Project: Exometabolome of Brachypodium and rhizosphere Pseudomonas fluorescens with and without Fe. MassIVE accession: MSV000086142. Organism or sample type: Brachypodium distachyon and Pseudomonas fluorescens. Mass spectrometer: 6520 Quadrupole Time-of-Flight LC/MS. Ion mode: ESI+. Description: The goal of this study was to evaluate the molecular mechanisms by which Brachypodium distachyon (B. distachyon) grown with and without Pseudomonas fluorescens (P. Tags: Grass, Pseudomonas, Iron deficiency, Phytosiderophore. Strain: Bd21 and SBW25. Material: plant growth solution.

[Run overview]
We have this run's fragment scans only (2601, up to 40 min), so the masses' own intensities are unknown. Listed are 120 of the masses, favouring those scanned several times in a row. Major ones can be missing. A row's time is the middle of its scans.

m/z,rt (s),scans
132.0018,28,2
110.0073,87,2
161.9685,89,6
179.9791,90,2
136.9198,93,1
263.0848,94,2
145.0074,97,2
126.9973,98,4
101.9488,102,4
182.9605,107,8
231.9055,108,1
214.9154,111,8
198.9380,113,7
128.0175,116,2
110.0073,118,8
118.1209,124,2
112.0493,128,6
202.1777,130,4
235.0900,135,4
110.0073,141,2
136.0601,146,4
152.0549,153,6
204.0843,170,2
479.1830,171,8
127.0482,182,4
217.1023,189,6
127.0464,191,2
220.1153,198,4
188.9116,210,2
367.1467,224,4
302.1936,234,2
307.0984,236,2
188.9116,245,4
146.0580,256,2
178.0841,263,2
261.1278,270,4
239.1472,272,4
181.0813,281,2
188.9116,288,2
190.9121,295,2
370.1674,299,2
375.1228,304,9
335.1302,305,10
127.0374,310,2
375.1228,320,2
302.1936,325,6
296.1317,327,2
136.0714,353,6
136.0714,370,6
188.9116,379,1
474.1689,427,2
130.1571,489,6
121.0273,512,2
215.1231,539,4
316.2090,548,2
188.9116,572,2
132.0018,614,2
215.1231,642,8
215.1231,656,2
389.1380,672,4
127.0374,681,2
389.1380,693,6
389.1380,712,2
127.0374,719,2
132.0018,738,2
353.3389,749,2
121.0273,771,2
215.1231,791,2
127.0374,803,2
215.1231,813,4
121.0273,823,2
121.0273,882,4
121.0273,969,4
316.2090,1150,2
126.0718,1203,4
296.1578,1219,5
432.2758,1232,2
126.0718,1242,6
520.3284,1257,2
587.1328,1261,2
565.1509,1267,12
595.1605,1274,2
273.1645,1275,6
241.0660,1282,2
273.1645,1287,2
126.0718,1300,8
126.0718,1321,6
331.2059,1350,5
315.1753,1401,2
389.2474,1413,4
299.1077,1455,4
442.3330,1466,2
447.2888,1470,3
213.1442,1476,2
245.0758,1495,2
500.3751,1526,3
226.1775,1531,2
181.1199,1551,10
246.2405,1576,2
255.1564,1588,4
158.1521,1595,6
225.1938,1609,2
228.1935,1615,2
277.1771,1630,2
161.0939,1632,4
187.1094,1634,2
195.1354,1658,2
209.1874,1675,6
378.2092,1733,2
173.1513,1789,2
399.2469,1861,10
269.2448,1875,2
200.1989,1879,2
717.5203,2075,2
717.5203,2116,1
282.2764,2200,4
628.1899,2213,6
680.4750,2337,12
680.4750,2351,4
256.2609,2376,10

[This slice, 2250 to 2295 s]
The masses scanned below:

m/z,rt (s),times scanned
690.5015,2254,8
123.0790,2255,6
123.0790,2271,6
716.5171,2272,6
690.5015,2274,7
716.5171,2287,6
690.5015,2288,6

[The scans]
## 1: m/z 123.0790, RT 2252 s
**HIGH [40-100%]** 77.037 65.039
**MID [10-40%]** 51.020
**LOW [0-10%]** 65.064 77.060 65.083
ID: C8H11O+; most likely C8H10O as [M+H]+. No structure assigned.
Fragment ions: 65.039 C5H5+ loss of C3H6O; 77.037 C6H5+ loss of C2H6O

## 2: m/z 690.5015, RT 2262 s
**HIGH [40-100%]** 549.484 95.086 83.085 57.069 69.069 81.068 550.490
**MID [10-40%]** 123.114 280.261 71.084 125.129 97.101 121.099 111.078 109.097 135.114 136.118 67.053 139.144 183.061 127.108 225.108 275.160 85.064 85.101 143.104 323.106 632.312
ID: Fragments are those of a phosphatidylethanolamine. Mass fits PE 32:1, C37H72NO8P, as [M+H]+.
Fragment ions: 57.069 C4H9+; 67.053 C5H7+; 69.069 C5H9+; 81.068 C6H9+; 83.085 C6H11+; 85.064 C5H9O+; 85.101 C6H13+; 95.086 C7H11+; 97.101 C7H13+; 275.160 C17H23O3+; 280.261 C18H34NO+; 549.484 C35H65O4+; 550.490 C31H69NO4P+

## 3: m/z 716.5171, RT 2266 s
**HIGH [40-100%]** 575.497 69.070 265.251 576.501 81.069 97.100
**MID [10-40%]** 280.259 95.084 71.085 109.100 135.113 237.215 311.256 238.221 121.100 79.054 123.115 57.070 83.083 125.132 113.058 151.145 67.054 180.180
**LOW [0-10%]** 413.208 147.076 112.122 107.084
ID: PE 34:2, C39H74NO8P, [M+H]+; phosphatidylethanolamine by its class-specific fragments.
Fragment ions: 57.070 C4H9+; 67.054 C5H7+; 69.070 C5H9+; 71.085 C5H11+; 79.054 C6H7+; 81.069 C6H9+; 95.084 C7H11+; 97.100 C7H13+; 109.100 C8H13+; 113.058 C6H9O2+; 121.100 C9H13+; 125.132 C9H17+; 265.251 C18H33O+; 311.256 C19H35O3+; 575.497 C37H67O4+

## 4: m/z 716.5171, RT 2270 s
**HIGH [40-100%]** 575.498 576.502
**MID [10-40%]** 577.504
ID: Lipid: PE 34:2 (C39H74NO8P, [M+H]+).
Fragment ions: 575.498 C37H67O4+

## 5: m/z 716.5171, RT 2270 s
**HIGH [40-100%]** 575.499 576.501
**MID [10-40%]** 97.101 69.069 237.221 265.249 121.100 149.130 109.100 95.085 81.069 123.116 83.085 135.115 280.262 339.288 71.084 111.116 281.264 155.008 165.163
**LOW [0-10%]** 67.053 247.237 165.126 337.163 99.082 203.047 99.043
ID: PE 34:2, C39H74NO8P, [M+H]+; phosphatidylethanolamine by its class-specific fragments.
Fragment ions: 67.053 C5H7+; 69.069 C5H9+; 71.084 C5H11+; 81.069 C6H9+; 83.085 C6H11+; 95.085 C7H11+; 97.101 C7H13+; 99.043 C5H7O2+; 109.100 C8H13+; 111.116 C8H15+; 121.100 C9H13+; 123.116 C9H15+; 135.115 C10H15+; 149.130 C11H17+; 165.126 C11H17O+; 165.163 C12H21+; 237.221 C16H29O+; 265.249 C18H33O+; 280.262 C18H34NO+; 339.288 C21H39O3+; 575.499 C37H67O4+

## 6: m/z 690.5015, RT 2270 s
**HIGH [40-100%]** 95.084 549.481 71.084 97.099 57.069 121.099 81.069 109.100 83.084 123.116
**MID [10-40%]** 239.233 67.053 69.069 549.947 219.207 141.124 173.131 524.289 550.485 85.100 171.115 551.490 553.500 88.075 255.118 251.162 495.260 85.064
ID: Fragments are those of a phosphatidylethanolamine. Mass fits PE 32:1, C37H72NO8P, as [M+H]+.
Fragment ions: 57.069 C4H9+; 67.053 C5H7+; 69.069 C5H9+; 71.084 C5H11+; 81.069 C6H9+; 83.084 C6H11+; 85.064 C5H9O+; 85.100 C6H13+; 88.075 C4H10NO+; 95.084 C7H11+; 109.100 C8H13+; 121.099 C9H13+; 123.116 C9H15+; 171.115 C13H15+; 173.131 C13H17+; 251.162 C15H23O3+; 549.481 C35H65O4+

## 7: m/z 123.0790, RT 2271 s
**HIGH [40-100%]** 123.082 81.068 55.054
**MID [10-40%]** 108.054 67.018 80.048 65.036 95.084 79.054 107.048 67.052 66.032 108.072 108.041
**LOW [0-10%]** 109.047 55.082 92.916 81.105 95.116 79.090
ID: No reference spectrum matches. No confident formula. Mass differences fit CO to 95.084, C2H2O to 81.068. Low-mass fragments fit 108.054 C5H6N3+, 80.048 C5H6N+, 79.054 C6H7+, 67.018 C4H3O+, 55.054 C4H7+.

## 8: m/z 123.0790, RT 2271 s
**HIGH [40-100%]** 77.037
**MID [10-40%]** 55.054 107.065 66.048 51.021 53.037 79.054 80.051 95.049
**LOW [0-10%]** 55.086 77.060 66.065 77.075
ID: Ion formula C8H11O+; adduct and structure open. A better scan would help confirm this.
Fragment ions: 53.037 C4H5+ loss of C4H6O; 55.054 C4H7+ loss of C4H4O; 77.037 C6H5+ loss of C2H6O; 79.054 C6H7+ loss of C2H4O; 95.049 C6H7O+ loss of C2H4

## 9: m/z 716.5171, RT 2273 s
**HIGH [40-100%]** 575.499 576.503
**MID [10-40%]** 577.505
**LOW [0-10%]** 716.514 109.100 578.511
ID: [M+H]+ of PE 34:2, C39H74NO8P (rule-based lipid annotation).
Fragment ions: 109.100 C8H13+; 575.499 C37H67O4+; 576.503 C33H71NO4P+; 716.514 precursor

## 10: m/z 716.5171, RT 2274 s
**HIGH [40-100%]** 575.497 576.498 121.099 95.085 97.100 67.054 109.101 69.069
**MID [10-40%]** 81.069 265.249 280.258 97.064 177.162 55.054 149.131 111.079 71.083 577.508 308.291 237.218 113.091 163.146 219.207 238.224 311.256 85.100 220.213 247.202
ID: Level 3: PE 34:2 | C39H74NO8P | [M+H]+.
Fragment ions: 55.054 C4H7+; 67.054 C5H7+; 69.069 C5H9+; 81.069 C6H9+; 85.100 C6H13+; 95.085 C7H11+; 97.064 C6H9O+; 97.100 C7H13+; 109.101 C8H13+; 111.079 C7H11O+; 149.131 C11H17+; 163.146 C12H19+; 177.162 C13H21+; 237.218 C16H29O+; 247.202 C17H27O+; 265.249 C18H33O+; 308.291 C20H38NO+; 311.256 C19H35O3+; 575.497 C37H67O4+

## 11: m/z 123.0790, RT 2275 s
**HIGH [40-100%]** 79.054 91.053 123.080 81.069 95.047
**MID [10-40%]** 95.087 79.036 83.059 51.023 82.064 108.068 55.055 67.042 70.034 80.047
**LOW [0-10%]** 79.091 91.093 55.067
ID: Ion formula C8H11O+; adduct and structure open.
Fragment ions: 51.023 C4H3+ loss of C4H8O; 55.055 C4H7+ loss of C4H4O; 79.054 C6H7+ loss of C2H4O; 81.069 C6H9+ loss of C2H2O; 91.053 C7H7+ loss of CH4O; 123.080 precursor
Chance of each structure: 6% Vinylcyclohexene dioxide, C1CC2OC2CC1C1CO1 as [M+H-H2O]+; 4% 2,5-dimethyl-7-oxabicyclo[2.2.1]hepta-1,3-diene, Cc1cc2oc1CC2C as [M+H]+; 3% 4-methylidene-2-oxatricyclo[3.2.1.01,3]octane, C=C1C2CCC3(C2)OC13 as [M+H]+; 87% something else

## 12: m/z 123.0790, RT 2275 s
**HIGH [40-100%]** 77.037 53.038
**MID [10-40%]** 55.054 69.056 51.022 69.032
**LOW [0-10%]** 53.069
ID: C8H11O+; most likely C8H10O as [M+H]+. No structure assigned.
Fragment ions: 51.022 C4H3+ loss of C4H8O; 53.038 C4H5+ loss of C4H6O; 55.054 C4H7+ loss of C4H4O; 69.032 C4H5O+ loss of C4H6; 77.037 C6H5+ loss of C2H6O

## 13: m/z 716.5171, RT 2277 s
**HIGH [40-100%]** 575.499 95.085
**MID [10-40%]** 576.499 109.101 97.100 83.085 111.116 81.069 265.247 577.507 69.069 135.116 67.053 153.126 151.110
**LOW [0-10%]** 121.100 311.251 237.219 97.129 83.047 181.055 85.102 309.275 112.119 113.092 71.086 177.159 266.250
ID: Level 3: PE 34:2 | C39H74NO8P | [M+H]+.
Fragment ions: 67.053 C5H7+; 69.069 C5H9+; 71.086 C5H11+; 81.069 C6H9+; 83.047 C5H7O+; 83.085 C6H11+; 95.085 C7H11+; 97.100 C7H13+; 109.101 C8H13+; 111.116 C8H15+; 121.100 C9H13+; 135.116 C10H15+; 151.110 C10H15O+; 153.126 C10H17O+; 237.219 C16H29O+; 309.275 C20H37O2+; 575.499 C37H67O4+

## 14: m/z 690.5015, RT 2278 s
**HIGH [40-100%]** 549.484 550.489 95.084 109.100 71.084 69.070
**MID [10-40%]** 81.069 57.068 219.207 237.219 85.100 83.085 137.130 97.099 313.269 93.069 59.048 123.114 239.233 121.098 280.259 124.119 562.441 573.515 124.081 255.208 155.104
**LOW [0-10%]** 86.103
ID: [M+H]+ of PE 32:1, C37H72NO8P (rule-based lipid annotation).
Fragment ions: 59.048 C3H7O+; 69.070 C5H9+; 71.084 C5H11+; 81.069 C6H9+; 83.085 C6H11+; 85.100 C6H13+; 93.069 C7H9+; 109.100 C8H13+; 155.104 C9H15O2+; 219.207 C16H27+; 237.219 C16H29O+; 239.233 C16H31O+; 255.208 C19H27+; 280.259 C18H34NO+; 313.269 C19H37O3+; 549.484 C35H65O4+; 550.489 C31H69NO4P+; 562.441 C34H60NO5+

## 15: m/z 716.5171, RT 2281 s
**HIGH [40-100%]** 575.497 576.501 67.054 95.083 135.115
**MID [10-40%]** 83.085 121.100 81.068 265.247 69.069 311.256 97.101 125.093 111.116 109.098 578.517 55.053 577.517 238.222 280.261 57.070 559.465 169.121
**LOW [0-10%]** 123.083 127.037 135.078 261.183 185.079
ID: PE 34:2, C39H74NO8P, [M+H]+; phosphatidylethanolamine by its class-specific fragments.
Fragment ions: 55.053 C4H7+; 57.070 C4H9+; 67.054 C5H7+; 69.069 C5H9+; 81.068 C6H9+; 83.085 C6H11+; 97.101 C7H13+; 111.116 C8H15+; 121.100 C9H13+; 127.037 C6H7O3+; 135.115 C10H15+; 169.121 C10H17O2+; 185.079 C9H13O4+; 261.183 C17H25O2+; 280.261 C18H34NO+; 311.256 C19H35O3+; 559.465 C36H63O4+; 575.497 C37H67O4+; 577.517 C37H69O4+

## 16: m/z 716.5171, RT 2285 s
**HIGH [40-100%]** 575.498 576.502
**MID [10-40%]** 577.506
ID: Level 3: PE 34:2 | C39H74NO8P | [M+H]+.
Fragment ions: 575.498 C37H67O4+

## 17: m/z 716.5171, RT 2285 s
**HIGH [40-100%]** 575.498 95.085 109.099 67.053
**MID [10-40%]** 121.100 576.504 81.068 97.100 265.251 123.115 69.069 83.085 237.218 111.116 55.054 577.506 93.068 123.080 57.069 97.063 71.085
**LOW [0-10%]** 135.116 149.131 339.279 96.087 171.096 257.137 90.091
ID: phosphatidylethanolamine; PE 34:2; C39H74NO8P; [M+H]+. Only the total of carbons and double bonds is known.
Fragment ions: 55.054 C4H7+; 57.069 C4H9+; 67.053 C5H7+; 69.069 C5H9+; 71.085 C5H11+; 81.068 C6H9+; 83.085 C6H11+; 90.091 C4H12NO+; 93.068 C7H9+; 95.085 C7H11+; 97.100 C7H13+; 109.099 C8H13+; 111.116 C8H15+; 121.100 C9H13+; 123.080 C8H11O+; 123.115 C9H15+; 135.116 C10H15+; 149.131 C11H17+; 237.218 C16H29O+; 257.137 C13H21O5+; 265.251 C18H33O+; 575.498 C37H67O4+

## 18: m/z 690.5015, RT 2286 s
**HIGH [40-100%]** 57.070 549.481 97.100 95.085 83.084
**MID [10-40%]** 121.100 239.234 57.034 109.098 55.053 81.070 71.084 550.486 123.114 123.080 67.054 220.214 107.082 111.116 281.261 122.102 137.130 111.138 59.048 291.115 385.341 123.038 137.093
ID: [M+H]+ of PE 32:1, C37H72NO8P (rule-based lipid annotation). Only the total of carbons and double bonds is known.
Fragment ions: 55.053 C4H7+; 57.034 C3H5O+; 57.070 C4H9+; 59.048 C3H7O+; 67.054 C5H7+; 71.084 C5H11+; 81.070 C6H9+; 95.085 C7H11+; 97.100 C7H13+; 111.116 C8H15+; 121.100 C9H13+; 123.080 C8H11O+; 239.234 C16H31O+; 549.481 C35H65O4+

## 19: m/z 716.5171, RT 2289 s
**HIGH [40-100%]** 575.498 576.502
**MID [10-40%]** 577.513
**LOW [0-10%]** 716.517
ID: Fragments are those of a phosphatidylethanolamine. Mass fits PE 34:2, C39H74NO8P, as [M+H]+.
Fragment ions: 575.498 C37H67O4+; 577.513 C37H69O4+; 716.517 precursor

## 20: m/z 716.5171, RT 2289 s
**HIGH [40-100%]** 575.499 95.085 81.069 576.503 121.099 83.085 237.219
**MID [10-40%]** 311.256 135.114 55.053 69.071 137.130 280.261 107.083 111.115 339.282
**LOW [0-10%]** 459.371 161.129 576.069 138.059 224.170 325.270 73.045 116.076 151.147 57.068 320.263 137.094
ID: [M+H]+ of PE 34:2, C39H74NO8P (rule-based lipid annotation). Only the total of carbons and double bonds is known.
Fragment ions: 55.053 C4H7+; 81.069 C6H9+; 83.085 C6H11+; 95.085 C7H11+; 111.115 C8H15+; 151.147 C11H19+; 237.219 C16H29O+; 280.261 C18H34NO+; 311.256 C19H35O3+; 325.270 C20H37O3+; 575.499 C37H67O4+; 576.503 C33H71NO4P+

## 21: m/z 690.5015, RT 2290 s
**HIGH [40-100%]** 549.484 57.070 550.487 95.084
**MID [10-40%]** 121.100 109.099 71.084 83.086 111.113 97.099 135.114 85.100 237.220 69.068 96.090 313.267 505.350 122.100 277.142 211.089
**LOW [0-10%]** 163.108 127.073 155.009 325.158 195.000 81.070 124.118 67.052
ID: [M+H]+ of PE 32:1, C37H72NO8P (rule-based lipid annotation).
Fragment ions: 57.070 C4H9+; 81.070 C6H9+; 83.086 C6H11+; 85.100 C6H13+; 95.084 C7H11+; 121.100 C9H13+; 155.009 C3H8O5P+; 237.220 C16H29O+; 277.142 C16H21O4+; 549.484 C35H65O4+

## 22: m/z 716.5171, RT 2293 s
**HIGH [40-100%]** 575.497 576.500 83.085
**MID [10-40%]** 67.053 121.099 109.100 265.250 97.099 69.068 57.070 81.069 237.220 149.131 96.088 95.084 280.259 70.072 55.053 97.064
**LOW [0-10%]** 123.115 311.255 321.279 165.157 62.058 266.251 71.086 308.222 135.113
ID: Level 3: PE 34:2 | C39H74NO8P | [M+H]+.
Fragment ions: 55.053 C4H7+; 57.070 C4H9+; 67.053 C5H7+; 81.069 C6H9+; 83.085 C6H11+; 95.084 C7H11+; 97.064 C6H9O+; 109.100 C8H13+; 123.115 C9H15+; 149.131 C11H17+; 237.220 C16H29O+; 265.250 C18H33O+; 280.259 C18H34NO+; 311.255 C19H35O3+; 575.497 C37H67O4+

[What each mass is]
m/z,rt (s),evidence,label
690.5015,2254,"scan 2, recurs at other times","PE 32:1, C37H72NO8P [M+H]+ (perhaps background, or a peak's tail)"
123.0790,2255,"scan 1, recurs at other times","probably C8H10O [M+H]+ (perhaps background, or a peak's tail)"
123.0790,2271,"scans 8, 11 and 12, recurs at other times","probably C8H10O [M+H]+ (perhaps background, or a peak's tail)"
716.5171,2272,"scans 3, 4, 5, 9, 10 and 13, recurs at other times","PE 34:2, C39H74NO8P [M+H]+ (perhaps background, or a peak's tail)"
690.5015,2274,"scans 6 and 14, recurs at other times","PE 32:1, C37H72NO8P [M+H]+ (perhaps background, or a peak's tail)"
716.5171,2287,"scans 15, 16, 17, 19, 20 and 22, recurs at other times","PE 34:2, C39H74NO8P [M+H]+ (perhaps background, or a peak's tail)"
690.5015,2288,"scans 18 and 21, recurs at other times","PE 32:1, C37H72NO8P [M+H]+ (perhaps background, or a peak's tail)"